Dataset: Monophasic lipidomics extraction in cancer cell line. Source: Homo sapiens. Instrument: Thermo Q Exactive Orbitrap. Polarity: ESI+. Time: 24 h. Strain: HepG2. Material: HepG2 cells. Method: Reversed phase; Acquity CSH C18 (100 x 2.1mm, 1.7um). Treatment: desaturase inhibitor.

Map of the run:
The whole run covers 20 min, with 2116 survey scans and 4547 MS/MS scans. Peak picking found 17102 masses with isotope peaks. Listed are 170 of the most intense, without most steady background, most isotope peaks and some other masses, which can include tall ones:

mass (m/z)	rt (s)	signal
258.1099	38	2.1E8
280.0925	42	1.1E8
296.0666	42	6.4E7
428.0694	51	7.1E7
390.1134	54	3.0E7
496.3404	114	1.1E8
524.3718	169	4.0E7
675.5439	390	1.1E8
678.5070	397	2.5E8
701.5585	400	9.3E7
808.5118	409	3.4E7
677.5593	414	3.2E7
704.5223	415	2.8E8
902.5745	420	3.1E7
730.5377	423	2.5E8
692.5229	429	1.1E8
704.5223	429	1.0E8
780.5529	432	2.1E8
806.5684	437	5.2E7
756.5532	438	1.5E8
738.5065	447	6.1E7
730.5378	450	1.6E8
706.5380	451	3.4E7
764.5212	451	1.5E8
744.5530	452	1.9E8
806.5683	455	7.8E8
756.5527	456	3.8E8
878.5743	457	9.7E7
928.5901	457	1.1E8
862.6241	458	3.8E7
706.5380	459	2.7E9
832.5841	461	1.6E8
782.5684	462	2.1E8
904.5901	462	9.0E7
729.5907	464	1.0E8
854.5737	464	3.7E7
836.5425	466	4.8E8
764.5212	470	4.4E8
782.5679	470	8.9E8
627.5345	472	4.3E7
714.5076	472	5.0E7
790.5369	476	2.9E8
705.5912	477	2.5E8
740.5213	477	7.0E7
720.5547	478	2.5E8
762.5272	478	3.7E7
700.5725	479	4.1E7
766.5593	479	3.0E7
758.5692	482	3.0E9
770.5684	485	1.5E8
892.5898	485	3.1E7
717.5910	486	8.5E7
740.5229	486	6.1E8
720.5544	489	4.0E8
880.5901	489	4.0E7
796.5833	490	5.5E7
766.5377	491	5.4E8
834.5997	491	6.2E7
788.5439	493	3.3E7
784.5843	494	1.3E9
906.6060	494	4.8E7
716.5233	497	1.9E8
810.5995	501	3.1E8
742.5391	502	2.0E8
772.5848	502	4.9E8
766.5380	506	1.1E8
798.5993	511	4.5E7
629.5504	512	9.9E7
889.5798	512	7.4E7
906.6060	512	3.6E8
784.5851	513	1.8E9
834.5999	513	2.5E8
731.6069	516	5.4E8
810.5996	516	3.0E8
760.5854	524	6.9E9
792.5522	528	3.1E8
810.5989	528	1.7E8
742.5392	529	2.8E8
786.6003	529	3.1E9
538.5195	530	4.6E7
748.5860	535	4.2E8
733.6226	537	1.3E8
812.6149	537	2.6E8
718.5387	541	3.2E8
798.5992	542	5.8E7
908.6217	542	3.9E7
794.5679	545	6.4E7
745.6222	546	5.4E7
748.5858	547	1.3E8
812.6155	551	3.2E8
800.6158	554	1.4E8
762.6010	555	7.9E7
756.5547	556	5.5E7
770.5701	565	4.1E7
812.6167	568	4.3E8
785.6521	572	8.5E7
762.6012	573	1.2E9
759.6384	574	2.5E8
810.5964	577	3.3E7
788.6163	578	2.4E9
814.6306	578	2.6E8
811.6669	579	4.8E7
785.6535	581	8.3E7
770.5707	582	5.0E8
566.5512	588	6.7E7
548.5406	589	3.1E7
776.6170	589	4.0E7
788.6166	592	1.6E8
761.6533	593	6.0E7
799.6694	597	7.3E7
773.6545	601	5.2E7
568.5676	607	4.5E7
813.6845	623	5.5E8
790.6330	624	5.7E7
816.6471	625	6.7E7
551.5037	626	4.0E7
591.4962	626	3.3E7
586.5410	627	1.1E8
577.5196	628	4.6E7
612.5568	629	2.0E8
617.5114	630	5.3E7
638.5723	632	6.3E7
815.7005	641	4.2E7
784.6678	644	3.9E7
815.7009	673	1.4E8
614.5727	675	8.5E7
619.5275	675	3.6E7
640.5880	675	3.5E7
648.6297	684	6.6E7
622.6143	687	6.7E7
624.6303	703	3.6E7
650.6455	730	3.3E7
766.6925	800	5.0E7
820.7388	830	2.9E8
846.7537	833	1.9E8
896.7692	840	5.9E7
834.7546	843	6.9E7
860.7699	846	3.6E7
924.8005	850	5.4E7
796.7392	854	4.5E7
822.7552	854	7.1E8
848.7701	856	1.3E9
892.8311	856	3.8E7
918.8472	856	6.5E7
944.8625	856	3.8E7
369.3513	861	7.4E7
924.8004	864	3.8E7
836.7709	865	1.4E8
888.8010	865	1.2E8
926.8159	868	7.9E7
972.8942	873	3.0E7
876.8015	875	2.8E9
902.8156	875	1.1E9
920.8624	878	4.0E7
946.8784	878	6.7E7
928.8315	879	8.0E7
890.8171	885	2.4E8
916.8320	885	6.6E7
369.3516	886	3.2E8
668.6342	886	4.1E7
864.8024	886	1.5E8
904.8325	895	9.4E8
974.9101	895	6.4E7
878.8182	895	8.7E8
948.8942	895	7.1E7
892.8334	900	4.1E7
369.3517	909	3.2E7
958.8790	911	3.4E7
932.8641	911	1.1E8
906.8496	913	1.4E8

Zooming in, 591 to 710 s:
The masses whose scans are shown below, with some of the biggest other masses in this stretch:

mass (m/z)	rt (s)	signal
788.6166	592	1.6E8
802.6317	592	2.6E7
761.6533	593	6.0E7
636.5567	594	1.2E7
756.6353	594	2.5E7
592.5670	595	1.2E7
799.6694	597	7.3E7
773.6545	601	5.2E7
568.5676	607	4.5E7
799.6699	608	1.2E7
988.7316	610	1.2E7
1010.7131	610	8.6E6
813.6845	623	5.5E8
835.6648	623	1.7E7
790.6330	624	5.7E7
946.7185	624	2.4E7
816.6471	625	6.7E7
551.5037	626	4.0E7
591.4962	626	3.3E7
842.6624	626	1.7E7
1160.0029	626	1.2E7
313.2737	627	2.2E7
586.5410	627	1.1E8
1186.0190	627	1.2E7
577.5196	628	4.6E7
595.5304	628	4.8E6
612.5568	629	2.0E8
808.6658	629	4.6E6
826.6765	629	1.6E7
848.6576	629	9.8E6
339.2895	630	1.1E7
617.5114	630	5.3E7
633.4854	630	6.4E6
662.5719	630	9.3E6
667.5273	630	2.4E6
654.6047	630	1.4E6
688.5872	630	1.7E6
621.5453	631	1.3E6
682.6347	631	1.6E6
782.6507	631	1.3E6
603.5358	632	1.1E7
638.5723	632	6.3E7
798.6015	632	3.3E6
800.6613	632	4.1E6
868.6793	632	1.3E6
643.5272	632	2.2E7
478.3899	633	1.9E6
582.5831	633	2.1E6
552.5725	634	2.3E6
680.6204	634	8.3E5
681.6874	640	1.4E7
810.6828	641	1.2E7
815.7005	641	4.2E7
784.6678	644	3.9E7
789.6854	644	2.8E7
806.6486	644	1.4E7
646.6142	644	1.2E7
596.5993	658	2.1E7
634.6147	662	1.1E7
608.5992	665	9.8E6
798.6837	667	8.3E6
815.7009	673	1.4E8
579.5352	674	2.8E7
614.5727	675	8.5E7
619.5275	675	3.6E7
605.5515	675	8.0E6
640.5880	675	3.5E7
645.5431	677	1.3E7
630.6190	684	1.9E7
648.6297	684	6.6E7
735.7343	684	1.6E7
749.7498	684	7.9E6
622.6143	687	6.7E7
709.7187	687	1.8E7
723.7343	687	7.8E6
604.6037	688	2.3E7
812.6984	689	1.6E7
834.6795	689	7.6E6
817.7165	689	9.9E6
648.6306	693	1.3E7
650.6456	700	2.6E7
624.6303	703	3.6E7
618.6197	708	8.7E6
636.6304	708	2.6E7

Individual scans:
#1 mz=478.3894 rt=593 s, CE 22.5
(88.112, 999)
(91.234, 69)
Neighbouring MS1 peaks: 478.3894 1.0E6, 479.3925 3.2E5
Ion formula C29H52NO4+; adduct and structure open.
Peaks:
  88.112 C5H14N+

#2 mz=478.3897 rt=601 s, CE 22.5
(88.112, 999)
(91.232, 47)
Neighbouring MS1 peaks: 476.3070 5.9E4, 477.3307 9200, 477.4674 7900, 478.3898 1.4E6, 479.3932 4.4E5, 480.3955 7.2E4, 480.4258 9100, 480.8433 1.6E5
Ion formula C29H52NO4+; adduct and structure open. A better scan would help confirm this.
Peaks:
  88.112 C5H14N+

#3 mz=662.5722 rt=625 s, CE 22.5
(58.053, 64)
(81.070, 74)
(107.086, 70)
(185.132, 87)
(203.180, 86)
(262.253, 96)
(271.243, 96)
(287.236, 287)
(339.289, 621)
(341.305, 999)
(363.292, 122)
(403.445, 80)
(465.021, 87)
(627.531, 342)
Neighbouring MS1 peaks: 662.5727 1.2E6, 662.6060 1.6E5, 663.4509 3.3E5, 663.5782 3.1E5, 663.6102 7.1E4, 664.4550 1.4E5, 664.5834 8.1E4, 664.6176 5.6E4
[M+NH4]+ of DG 38:4, C41H72O5 (rule-based lipid annotation).
Peaks:
  81.070 C6H9+
  107.086 C8H11+
  185.132 C14H17+
  203.180 C15H23+
  262.253 C18H32N+
  271.243 C20H31+
  287.236 C20H31O+
  339.289 C21H39O3+
  341.305 C21H41O3+
  363.292 C26H37N+•
  627.531 C41H71O4+

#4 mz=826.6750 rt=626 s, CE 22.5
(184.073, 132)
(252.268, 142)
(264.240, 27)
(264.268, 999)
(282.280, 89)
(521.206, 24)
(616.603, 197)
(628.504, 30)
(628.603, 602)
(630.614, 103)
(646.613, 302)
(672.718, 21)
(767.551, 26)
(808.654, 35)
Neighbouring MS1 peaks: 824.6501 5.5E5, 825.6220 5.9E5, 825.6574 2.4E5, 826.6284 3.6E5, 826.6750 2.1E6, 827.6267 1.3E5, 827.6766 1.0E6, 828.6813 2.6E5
[M+H]+ of HexCer 42:2;O3, C48H91NO9.
Peaks:
  252.268 C17H34N+
  264.268 C18H34N+
  282.280 C18H36NO+
  616.603 C41H78NO2+
  628.603 C42H78NO2+
  646.613 C42H80NO3+

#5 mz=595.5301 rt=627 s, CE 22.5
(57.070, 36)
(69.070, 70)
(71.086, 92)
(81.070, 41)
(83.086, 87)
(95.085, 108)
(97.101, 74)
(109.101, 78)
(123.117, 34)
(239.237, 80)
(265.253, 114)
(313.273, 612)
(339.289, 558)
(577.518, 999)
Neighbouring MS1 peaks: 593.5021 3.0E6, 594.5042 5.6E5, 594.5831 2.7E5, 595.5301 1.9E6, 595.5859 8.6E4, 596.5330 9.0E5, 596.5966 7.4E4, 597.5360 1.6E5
Ion formula C37H71O5+; adduct and structure open. Likely class: Glycerolipids.
Peaks:
  69.070 C5H9+
  71.086 C5H11+
  81.070 C6H9+
  83.086 C6H11+
  95.085 C7H11+
  97.101 C7H13+
  109.101 C8H13+
  239.237 C16H31O+
  265.253 C18H33O+
  313.273 C19H37O3+
  339.289 C21H39O3+
  577.518 C37H69O4+

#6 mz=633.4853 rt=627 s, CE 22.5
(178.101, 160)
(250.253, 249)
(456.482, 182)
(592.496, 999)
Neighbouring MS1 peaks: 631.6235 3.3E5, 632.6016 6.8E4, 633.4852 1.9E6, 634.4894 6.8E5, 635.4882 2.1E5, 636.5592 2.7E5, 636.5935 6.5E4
Appears at about the same time as scan 5, and together they fit one molecule, C37H70O5, as [M+H]+ there and [M+K]+ here. The ion is then C37H70KO5+.

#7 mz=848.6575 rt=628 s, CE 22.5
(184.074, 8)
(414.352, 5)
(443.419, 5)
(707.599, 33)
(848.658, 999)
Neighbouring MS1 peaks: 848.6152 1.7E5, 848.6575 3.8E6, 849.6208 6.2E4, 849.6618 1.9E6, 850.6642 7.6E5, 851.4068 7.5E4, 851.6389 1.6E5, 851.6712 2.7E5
Comes out with scan 4, and together they fit one molecule, C48H91NO9, as [M+H]+ there and [M+Na]+ here. [M+Na]+ of HexCer 42:2;O3, C48H91NO9. This ion alone may not settle the call.
Peaks:
  414.352 C28H46O2+•
  848.658 precursor

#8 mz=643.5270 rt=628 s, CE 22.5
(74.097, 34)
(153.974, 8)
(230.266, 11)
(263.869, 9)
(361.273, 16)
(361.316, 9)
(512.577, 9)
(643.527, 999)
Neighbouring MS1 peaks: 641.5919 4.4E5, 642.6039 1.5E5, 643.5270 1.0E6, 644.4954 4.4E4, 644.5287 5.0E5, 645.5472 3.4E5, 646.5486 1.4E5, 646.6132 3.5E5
Ion formula C39H72NaO5+; adduct and structure open. This ion alone may not settle the call.

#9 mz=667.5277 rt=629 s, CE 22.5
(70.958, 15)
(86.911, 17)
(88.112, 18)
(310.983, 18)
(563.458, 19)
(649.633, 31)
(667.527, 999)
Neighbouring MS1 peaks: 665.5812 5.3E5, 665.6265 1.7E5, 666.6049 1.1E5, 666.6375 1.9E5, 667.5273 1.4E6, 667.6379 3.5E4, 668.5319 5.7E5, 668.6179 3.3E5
Elutes with scan 3, and the two masses fit one molecule, C41H72O5, as [M+NH4]+ there and [M+Na]+ here. So this ion is probably C41H72NaO5+.

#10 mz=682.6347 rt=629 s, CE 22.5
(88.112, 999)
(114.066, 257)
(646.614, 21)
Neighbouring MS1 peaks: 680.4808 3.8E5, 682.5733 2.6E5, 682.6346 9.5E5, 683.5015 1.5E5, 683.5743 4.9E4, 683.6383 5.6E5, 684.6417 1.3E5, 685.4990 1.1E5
Tentative composition C42H84NO5+. A better scan would help confirm this.
Peaks:
  88.112 C5H14N+

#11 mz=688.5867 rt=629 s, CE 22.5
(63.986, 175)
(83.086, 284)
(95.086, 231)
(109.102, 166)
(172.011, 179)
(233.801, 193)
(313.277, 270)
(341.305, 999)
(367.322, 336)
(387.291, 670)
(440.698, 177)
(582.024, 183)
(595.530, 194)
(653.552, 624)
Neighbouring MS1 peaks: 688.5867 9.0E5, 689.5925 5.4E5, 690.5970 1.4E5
Ion formula C43H78NO5+; adduct and structure open. Likely class: Glycerolipids.
Peaks:
  83.086 C6H11+
  95.086 C7H11+
  109.102 C8H13+
  313.277 C22H35N+•
  341.305 C21H41O3+
  367.322 C23H43O3+
  387.291 C25H39O3+
  595.530 C37H71O5+
  653.552 C43H73O4+

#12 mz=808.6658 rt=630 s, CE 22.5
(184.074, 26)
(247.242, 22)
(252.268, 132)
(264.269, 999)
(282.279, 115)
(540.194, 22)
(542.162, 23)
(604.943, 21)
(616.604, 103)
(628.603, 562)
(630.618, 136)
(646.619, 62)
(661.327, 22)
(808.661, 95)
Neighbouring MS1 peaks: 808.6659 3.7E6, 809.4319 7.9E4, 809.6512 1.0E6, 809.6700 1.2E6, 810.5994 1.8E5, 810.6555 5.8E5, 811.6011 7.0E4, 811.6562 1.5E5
Elutes with scan 4, and together they fit one molecule, C48H91NO9, as [M+H]+ there and [M+H-H2O]+ here. From this scan alone: hexosylceramide; HexCer 18:1;O2/24:2; C48H89NO8; [M+H]+. Double-bond positions are not determined.
Peaks:
  252.268 C17H34N+
  264.269 C18H34N+
  282.279 C18H36NO+
  616.604 C41H78NO2+
  628.603 C42H78NO2+
  630.618 C42H80NO2+
  808.661 precursor

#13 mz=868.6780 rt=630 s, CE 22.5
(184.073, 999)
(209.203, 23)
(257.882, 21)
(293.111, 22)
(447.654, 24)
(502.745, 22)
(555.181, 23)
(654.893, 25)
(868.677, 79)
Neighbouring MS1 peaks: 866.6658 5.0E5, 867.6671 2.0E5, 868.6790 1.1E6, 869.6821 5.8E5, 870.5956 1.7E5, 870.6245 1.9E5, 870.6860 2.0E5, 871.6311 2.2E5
Fragments are those of a phosphatidylcholine. Mass fits PC 42:3, C50H94NO8P, as [M+H]+. Only the total of carbons and double bonds is known.
Peaks:
  184.073 C5H15NO4P+
  868.677 precursor

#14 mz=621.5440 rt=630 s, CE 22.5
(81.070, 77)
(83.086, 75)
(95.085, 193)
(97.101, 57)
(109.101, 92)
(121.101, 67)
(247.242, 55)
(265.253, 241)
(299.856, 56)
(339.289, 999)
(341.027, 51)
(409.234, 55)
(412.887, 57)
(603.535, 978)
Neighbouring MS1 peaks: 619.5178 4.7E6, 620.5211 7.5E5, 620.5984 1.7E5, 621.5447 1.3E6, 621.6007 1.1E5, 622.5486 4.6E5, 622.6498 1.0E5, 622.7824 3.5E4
Elutes with scan 8, and the two masses fit one molecule, C39H72O5, as [M+Na]+ there and [M+H]+ here. The ion is then C39H73O5+.
Peaks:
  81.070 C6H9+
  83.086 C6H11+
  95.085 C7H11+
  97.101 C7H13+
  109.101 C8H13+
  121.101 C9H13+
  247.242 C18H31+
  265.253 C18H33O+
  339.289 C21H39O3+
  603.535 C39H71O4+

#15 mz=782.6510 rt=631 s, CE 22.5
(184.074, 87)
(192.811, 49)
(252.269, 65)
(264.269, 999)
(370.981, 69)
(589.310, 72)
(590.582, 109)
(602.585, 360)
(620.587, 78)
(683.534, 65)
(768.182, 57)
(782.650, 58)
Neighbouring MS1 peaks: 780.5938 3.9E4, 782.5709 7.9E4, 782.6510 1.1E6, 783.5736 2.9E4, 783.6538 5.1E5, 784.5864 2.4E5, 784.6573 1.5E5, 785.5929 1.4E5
[M+H]+ of HexCer 18:1;O2/22:1, C46H87NO8 (rule-based lipid annotation).
Peaks:
  252.269 C17H34N+
  264.269 C18H34N+
  590.582 C43H74+•
  602.585 C40H76NO2+
  782.650 precursor

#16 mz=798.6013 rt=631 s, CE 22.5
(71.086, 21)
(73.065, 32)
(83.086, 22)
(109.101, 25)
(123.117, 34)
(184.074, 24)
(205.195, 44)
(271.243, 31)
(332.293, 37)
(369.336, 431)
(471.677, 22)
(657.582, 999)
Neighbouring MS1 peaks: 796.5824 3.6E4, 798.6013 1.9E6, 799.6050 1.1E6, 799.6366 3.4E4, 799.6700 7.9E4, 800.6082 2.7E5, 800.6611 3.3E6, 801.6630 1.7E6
[M+H]+ of PE 40:3, C45H84NO8P (rule-based lipid annotation).
Peaks:
  205.195 C15H25+
  369.336 C23H45O3+
  657.582 C43H77O4+

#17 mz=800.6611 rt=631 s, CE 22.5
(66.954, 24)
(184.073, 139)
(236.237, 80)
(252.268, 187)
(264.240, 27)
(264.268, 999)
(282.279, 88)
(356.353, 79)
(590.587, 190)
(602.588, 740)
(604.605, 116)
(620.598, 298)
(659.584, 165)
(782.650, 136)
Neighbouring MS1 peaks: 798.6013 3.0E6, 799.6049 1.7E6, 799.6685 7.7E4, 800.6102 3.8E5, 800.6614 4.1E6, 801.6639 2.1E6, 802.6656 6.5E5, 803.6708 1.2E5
Ion C46H90NO9+, likely [M+H]+ of C46H89NO9; structure open. Likely class: Fatty Acyls.
Peaks:
  236.237 C16H30N+
  252.268 C17H34N+
  264.268 C18H34N+
  282.279 C18H36NO+
  356.353 C22H46NO2+
  590.587 C39H76NO2+
  602.588 C40H76NO2+
  604.605 C40H78NO2+
  620.598 C40H78NO3+
  659.584 C39H79O7+
  782.650 C46H88NO8+

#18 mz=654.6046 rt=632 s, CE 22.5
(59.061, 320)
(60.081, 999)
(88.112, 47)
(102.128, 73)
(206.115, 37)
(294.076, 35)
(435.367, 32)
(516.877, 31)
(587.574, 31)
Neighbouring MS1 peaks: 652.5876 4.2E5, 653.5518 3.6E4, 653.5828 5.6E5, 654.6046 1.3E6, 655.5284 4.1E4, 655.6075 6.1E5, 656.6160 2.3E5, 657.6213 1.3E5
Low-mass fragments fit 102.128 C6H16N+, 60.081 C3H10N+, 59.061 C2H7N2+. No formula scored well. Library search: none.

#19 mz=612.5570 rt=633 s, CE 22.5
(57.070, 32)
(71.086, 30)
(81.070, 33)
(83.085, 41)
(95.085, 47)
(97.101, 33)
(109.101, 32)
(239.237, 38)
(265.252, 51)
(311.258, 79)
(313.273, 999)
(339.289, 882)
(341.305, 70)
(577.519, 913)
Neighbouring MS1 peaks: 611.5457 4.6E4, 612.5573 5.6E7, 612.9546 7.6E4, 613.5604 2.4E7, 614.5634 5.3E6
Elutes with scan 5, and together they fit one molecule, C37H70O5, as [M+H]+ there and [M+NH4]+ here. Fragments are those of a diacylglycerol. Mass fits DG 16:0_18:1, C37H70O5, as [M+NH4]+.
Peaks:
  83.085 C6H11+
  95.085 C7H11+
  265.252 C18H33O+
  311.258 C19H35O3+
  313.273 C19H37O3+
  339.289 C21H39O3+
  341.305 C21H41O3+
  577.519 C37H69O4+

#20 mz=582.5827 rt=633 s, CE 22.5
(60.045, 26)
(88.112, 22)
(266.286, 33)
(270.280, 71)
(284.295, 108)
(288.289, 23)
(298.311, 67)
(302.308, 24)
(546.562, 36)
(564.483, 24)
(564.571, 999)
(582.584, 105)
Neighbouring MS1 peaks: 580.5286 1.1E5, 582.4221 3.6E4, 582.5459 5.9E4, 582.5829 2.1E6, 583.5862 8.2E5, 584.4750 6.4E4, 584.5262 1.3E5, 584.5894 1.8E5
A weak lead: Cer 37:0;O2, C37H75NO3, [M+H]+.
Peaks:
  270.280 C17H36NO+
  284.295 C18H38NO+
  298.311 C19H40NO+
  564.571 C37H74NO2+
  582.584 precursor

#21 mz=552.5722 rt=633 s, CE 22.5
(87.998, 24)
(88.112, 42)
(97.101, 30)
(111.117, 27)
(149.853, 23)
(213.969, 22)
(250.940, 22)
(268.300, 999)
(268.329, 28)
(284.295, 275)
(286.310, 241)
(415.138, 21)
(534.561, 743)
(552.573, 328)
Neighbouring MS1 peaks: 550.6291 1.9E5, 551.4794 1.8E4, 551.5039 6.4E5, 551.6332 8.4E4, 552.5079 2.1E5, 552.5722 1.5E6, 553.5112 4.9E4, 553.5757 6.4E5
Ion C36H74NO2+, likely [M+H]+ of C36H73NO2; structure open.
Peaks:
  88.112 C5H14N+
  268.300 C18H38N+
  284.295 C18H38NO+
  286.310 C18H40NO+
  534.561 C36H72NO+
  552.573 precursor

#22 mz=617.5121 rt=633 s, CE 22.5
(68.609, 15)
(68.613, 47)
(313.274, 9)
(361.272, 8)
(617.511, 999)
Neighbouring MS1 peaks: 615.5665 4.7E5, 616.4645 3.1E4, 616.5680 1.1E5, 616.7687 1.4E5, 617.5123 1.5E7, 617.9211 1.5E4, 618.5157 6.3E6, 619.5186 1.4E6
Comes out with scan 19, and together they fit one molecule, C37H70O5, as [M+NH4]+ there and [M+Na]+ here. So this ion is probably C37H70NaO5+.

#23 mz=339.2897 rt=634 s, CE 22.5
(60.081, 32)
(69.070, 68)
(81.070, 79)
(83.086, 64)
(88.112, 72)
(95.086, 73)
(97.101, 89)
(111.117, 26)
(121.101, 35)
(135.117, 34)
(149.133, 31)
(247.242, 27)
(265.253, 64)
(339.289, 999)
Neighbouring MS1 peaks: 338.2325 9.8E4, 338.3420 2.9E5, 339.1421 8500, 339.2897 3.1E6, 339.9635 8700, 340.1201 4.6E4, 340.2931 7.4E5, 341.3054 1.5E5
Comes out with scan 3, whose fragments include this mass, so it may be a piece formed before the scan. Going by this scan only: Ion formula C21H39O3+; adduct and structure open. Likely class: Glycerolipids. May be an in-source fragment.
Peaks:
  69.070 C5H9+
  81.070 C6H9+
  83.086 C6H11+
  95.086 C7H11+
  97.101 C7H13+
  111.117 C8H15+
  121.101 C9H13+
  135.117 C10H15+
  149.133 C11H17+
  247.242 C18H31+
  265.253 C18H33O+
  339.289 precursor

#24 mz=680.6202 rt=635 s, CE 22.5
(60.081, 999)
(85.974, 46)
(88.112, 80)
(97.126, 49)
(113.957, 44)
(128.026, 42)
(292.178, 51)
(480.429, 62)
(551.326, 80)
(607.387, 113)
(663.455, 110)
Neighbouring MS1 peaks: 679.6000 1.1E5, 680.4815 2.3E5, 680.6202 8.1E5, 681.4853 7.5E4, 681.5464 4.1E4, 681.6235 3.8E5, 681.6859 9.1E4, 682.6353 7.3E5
Low-mass fragments fit 88.112 C5H14N+, 60.081 C3H10N+. No formula scored well. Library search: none.

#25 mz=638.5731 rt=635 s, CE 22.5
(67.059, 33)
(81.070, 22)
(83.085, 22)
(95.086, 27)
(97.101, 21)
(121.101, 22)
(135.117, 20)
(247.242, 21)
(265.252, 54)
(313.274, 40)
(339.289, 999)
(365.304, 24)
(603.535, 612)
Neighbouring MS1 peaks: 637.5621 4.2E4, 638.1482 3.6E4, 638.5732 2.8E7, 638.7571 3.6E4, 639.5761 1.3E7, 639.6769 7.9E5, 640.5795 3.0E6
Appears at about the same time as scan 14, and together they fit one molecule, C39H72O5, as [M+H]+ there and [M+NH4]+ here. Fragments are those of a diacylglycerol. Mass fits DG 18:1_18:1, C39H72O5, as [M+NH4]+.
Peaks:
  265.252 C18H33O+
  339.289 C21H39O3+
  603.535 C39H71O4+

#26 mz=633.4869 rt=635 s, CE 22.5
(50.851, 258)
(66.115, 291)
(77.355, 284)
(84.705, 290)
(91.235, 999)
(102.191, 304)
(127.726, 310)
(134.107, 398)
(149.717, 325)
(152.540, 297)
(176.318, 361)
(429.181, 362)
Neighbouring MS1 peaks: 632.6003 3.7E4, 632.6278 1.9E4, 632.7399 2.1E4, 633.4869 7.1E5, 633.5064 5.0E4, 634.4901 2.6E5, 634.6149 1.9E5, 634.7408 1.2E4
Elutes with scan 19, and together they fit one molecule, C37H70O5, as [M+NH4]+ there and [M+K]+ here. So this ion is probably C37H70KO5+.

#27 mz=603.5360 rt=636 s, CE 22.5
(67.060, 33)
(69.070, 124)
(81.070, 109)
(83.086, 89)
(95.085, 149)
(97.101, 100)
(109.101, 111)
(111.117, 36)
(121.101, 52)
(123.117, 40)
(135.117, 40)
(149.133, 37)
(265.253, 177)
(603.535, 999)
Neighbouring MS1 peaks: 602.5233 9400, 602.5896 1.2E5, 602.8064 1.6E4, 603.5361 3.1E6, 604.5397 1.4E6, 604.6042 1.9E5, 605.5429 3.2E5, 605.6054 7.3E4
Appears at about the same time as scan 25, and the two masses fit one molecule, C39H72O5, as [M+NH4]+ there and [M+H-H2O]+ here. So this ion is probably C39H71O4+.
Peaks:
  69.070 C5H9+
  81.070 C6H9+
  83.086 C6H11+
  95.085 C7H11+
  97.101 C7H13+
  109.101 C8H13+
  111.117 C8H15+
  121.101 C9H13+
  123.117 C9H15+
  135.117 C10H15+
  149.133 C11H17+
  265.253 C18H33O+
  603.535 precursor

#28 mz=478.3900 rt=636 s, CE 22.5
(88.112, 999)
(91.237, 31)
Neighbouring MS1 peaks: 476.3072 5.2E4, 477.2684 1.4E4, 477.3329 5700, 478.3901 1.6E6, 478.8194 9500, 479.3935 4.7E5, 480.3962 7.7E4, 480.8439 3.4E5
Ion formula C29H52NO4+; adduct and structure open. A better scan would help confirm this.
Peaks:
  88.112 C5H14N+

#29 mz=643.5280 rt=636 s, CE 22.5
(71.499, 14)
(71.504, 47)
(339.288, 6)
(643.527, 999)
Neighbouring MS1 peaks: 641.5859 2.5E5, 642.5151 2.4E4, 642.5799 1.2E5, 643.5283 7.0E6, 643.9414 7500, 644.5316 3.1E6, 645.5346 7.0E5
Elutes with scan 25, and together they fit one molecule, C39H72O5, as [M+NH4]+ there and [M+Na]+ here. So this ion is probably C39H72NaO5+.

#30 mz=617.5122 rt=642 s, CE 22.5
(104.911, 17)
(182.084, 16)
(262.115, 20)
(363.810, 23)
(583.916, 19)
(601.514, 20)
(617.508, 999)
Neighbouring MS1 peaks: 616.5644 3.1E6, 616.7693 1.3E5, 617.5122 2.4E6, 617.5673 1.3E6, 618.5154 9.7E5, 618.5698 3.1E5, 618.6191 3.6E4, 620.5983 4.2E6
Elutes with scan 19, and together they fit one molecule, C37H70O5, as [M+NH4]+ there and [M+Na]+ here. That would make the ion C37H70NaO5+.

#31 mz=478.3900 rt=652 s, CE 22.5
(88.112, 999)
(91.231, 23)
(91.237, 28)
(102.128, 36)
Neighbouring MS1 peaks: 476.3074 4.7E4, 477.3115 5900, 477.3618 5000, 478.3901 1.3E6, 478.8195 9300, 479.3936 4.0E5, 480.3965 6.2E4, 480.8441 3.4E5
Ion formula C29H52NO4+; adduct and structure open.
Peaks:
  88.112 C5H14N+

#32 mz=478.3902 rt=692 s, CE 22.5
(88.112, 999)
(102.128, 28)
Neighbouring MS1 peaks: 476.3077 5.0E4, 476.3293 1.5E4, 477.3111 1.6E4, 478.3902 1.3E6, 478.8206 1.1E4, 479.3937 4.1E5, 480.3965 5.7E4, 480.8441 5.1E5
Ion formula C29H52NO4+; adduct and structure open.
Peaks:
  88.112 C5H14N+

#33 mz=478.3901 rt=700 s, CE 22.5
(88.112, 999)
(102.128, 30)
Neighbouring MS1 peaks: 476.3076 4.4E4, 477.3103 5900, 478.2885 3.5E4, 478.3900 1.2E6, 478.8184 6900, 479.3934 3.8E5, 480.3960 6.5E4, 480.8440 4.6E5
Ion formula C29H52NO4+; adduct and structure open.
Peaks:
  88.112 C5H14N+

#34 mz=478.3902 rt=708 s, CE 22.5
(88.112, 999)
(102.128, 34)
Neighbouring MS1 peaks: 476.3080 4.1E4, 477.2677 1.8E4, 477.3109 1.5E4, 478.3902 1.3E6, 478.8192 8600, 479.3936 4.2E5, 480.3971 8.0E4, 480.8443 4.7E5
Ion formula C29H52NO4+; adduct and structure open.
Peaks:
  88.112 C5H14N+

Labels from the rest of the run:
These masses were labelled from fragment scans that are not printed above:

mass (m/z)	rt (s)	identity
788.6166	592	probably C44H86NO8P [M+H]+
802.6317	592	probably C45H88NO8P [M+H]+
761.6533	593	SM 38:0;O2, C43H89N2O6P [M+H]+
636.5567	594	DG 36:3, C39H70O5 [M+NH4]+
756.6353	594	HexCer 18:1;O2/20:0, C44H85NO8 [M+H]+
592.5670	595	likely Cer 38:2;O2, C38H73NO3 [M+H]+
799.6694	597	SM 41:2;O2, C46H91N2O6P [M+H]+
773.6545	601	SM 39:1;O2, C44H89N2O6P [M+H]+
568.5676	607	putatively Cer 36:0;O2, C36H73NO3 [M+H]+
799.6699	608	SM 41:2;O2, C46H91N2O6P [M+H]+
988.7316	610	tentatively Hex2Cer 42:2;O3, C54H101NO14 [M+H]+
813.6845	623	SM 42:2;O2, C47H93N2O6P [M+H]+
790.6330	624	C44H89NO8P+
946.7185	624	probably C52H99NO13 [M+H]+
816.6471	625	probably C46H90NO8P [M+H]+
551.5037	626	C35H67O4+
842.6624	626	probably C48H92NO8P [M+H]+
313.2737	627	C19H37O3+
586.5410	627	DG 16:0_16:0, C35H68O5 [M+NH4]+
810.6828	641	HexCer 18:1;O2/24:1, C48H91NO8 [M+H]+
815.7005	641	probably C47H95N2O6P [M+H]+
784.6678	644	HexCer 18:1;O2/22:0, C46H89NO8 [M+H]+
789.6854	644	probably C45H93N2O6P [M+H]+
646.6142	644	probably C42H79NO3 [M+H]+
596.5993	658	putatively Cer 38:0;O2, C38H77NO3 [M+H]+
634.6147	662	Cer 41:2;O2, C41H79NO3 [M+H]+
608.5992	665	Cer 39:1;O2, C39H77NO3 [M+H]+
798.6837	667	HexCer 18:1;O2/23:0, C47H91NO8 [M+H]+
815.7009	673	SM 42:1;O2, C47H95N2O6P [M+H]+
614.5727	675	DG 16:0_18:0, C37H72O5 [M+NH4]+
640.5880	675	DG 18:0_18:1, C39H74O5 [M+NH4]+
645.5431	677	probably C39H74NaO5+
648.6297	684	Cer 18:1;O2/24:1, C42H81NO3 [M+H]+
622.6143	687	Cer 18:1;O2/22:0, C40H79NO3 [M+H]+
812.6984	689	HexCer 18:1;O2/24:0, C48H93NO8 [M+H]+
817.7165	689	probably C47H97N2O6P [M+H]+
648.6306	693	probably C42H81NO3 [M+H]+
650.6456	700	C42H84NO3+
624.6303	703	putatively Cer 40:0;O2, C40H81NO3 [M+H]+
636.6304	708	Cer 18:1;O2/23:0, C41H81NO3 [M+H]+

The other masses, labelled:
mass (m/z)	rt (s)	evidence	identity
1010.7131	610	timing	probably [M+Na]+ of the molecule that gives 988.7316 (tentatively Hex2Cer 42:2;O3)
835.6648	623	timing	probably [M+Na]+ of the molecule that gives 813.6845 (SM 42:2;O2)
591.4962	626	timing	probably [M+Na]+ of the molecule that gives 586.5410 (DG 16:0_16:0)
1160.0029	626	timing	probably [2M+Na]+ of the molecule that gives 586.5410 (DG 16:0_16:0)
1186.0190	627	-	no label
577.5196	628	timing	probably [M+H-H2O]+ of the molecule that gives 612.5568 (DG 16:0_18:1)
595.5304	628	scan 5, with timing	probably [M+H]+ of the molecule that gives 612.5568 (DG 16:0_18:1)
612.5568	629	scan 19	DG 16:0_18:1, C37H70O5 [M+NH4]+
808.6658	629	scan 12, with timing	HexCer 18:1;O2/24:2, C48H89NO8 [M+H]+, though it may just be [M+H-H2O]+ of the molecule that gives 826.6765 (HexCer 42:2;O3)
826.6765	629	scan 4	HexCer 42:2;O3, C48H91NO9 [M+H]+
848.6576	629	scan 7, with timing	probably [M+Na]+ of the molecule that gives 826.6765 (HexCer 42:2;O3)
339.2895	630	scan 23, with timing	C21H39O3+, probably an in-source fragment of the molecule that gives 612.5568 (DG 16:0_18:1)
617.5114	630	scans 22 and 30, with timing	probably [M+Na]+ of the molecule that gives 612.5568 (DG 16:0_18:1)
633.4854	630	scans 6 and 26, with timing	probably [M+K]+ of the molecule that gives 612.5568 (DG 16:0_18:1)
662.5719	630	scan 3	DG 38:4, C41H72O5 [M+NH4]+
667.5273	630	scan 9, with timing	probably [M+Na]+ of the molecule that gives 662.5719 (DG 38:4)
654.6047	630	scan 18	no label
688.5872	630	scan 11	C43H78NO5+
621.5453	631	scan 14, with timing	probably [M+H]+ of the molecule that gives 638.5723 (DG 18:1_18:1)
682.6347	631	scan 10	tentatively C42H84NO5+
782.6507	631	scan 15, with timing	HexCer 18:1;O2/22:1, C46H87NO8 [M+H]+, though it may just be [M+H-H2O]+ of the molecule that gives 800.6613 (C46H89NO9)
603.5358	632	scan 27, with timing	probably [M+H-H2O]+ of the molecule that gives 638.5723 (DG 18:1_18:1)
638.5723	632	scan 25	DG 18:1_18:1, C39H72O5 [M+NH4]+
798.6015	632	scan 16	PE 40:3, C45H84NO8P [M+H]+
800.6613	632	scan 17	probably C46H89NO9 [M+H]+
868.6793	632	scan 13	PC 42:3, C50H94NO8P [M+H]+
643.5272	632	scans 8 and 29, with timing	probably [M+Na]+ of the molecule that gives 638.5723 (DG 18:1_18:1)
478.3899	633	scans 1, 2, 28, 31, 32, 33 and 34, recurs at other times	C29H52NO4+ (perhaps background, or a peak's tail)
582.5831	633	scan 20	tentatively Cer 37:0;O2, C37H75NO3 [M+H]+
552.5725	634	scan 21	probably C36H73NO2 [M+H]+
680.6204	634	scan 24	no label
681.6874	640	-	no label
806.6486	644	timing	probably [M+Na]+ of the molecule that gives 784.6678 (HexCer 18:1;O2/22:0)
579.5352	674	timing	probably [M+H-H2O]+ of the molecule that gives 614.5727 (DG 16:0_18:0)
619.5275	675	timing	probably [M+Na]+ of the molecule that gives 614.5727 (DG 16:0_18:0)
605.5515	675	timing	probably [M+H-H2O]+ of the molecule that gives 640.5880 (DG 18:0_18:1)
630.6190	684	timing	probably [M+H-H2O]+ of the molecule that gives 648.6297 (Cer 18:1;O2/24:1)
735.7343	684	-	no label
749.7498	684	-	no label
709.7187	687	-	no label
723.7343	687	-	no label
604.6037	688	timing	probably [M+H-H2O]+ of the molecule that gives 622.6143 (Cer 18:1;O2/22:0)
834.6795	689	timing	probably [M+Na]+ of the molecule that gives 812.6984 (HexCer 18:1;O2/24:0)
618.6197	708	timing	probably [M+H-H2O]+ of the molecule that gives 636.6304 (Cer 18:1;O2/23:0)

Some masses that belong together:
- At 610 s, 2 masses probably come from one molecule, tentatively Hex2Cer 42:2;O3 (C54H101NO14): 988.7316 [M+H]+ and 1010.7131 [M+Na]+.
- At 623 s, 2 masses probably come from one molecule, SM 42:2;O2 (C47H93N2O6P): 813.6845 [M+H]+ and 835.6648 [M+Na]+.
- At 627 s, 3 masses probably come from one molecule, DG 16:0_16:0 (C35H68O5): 586.5410 [M+NH4]+, 591.4962 [M+Na]+ and 1160.0029 [2M+Na]+.
- At 629 s, 6 masses probably come from one molecule, DG 16:0_18:1 (C37H70O5): 612.5568 [M+NH4]+, 595.5304 [M+H]+, 617.5114 [M+Na]+, 633.4854 [M+K]+, 577.5196 [M+H-H2O]+ and 339.2895 fragment.
- At 629 s, 2 masses probably come from one molecule, HexCer 42:2;O3 (C48H91NO9): 826.6765 [M+H]+ and 848.6576 [M+Na]+.
- At 630 s, 2 masses probably come from one molecule, DG 38:4 (C41H72O5): 662.5719 [M+NH4]+ and 667.5273 [M+Na]+.
- At 632 s, 4 masses probably come from one molecule, DG 18:1_18:1 (C39H72O5): 638.5723 [M+NH4]+, 621.5453 [M+H]+, 643.5272 [M+Na]+ and 603.5358 [M+H-H2O]+.
- At 644 s, 2 masses probably come from one molecule, HexCer 18:1;O2/22:0 (C46H89NO8): 784.6678 [M+H]+ and 806.6486 [M+Na]+.
- At 675 s, 3 masses probably come from one molecule, DG 16:0_18:0 (C37H72O5): 614.5727 [M+NH4]+, 619.5275 [M+Na]+ and 579.5352 [M+H-H2O]+.
- At 675 s, 2 masses probably come from one molecule, DG 18:0_18:1 (C39H74O5): 640.5880 [M+NH4]+ and 605.5515 [M+H-H2O]+.
- At 684 s, 2 masses probably come from one molecule, Cer 18:1;O2/24:1 (C42H81NO3): 648.6297 [M+H]+ and 630.6190 [M+H-H2O]+.
- At 687 s, 2 masses probably come from one molecule, Cer 18:1;O2/22:0 (C40H79NO3): 622.6143 [M+H]+ and 604.6037 [M+H-H2O]+.
- At 689 s, 2 masses probably come from one molecule, HexCer 18:1;O2/24:0 (C48H93NO8): 812.6984 [M+H]+ and 834.6795 [M+Na]+.
- At 708 s, 2 masses probably come from one molecule, Cer 18:1;O2/23:0 (C41H81NO3): 636.6304 [M+H]+ and 618.6197 [M+H-H2O]+.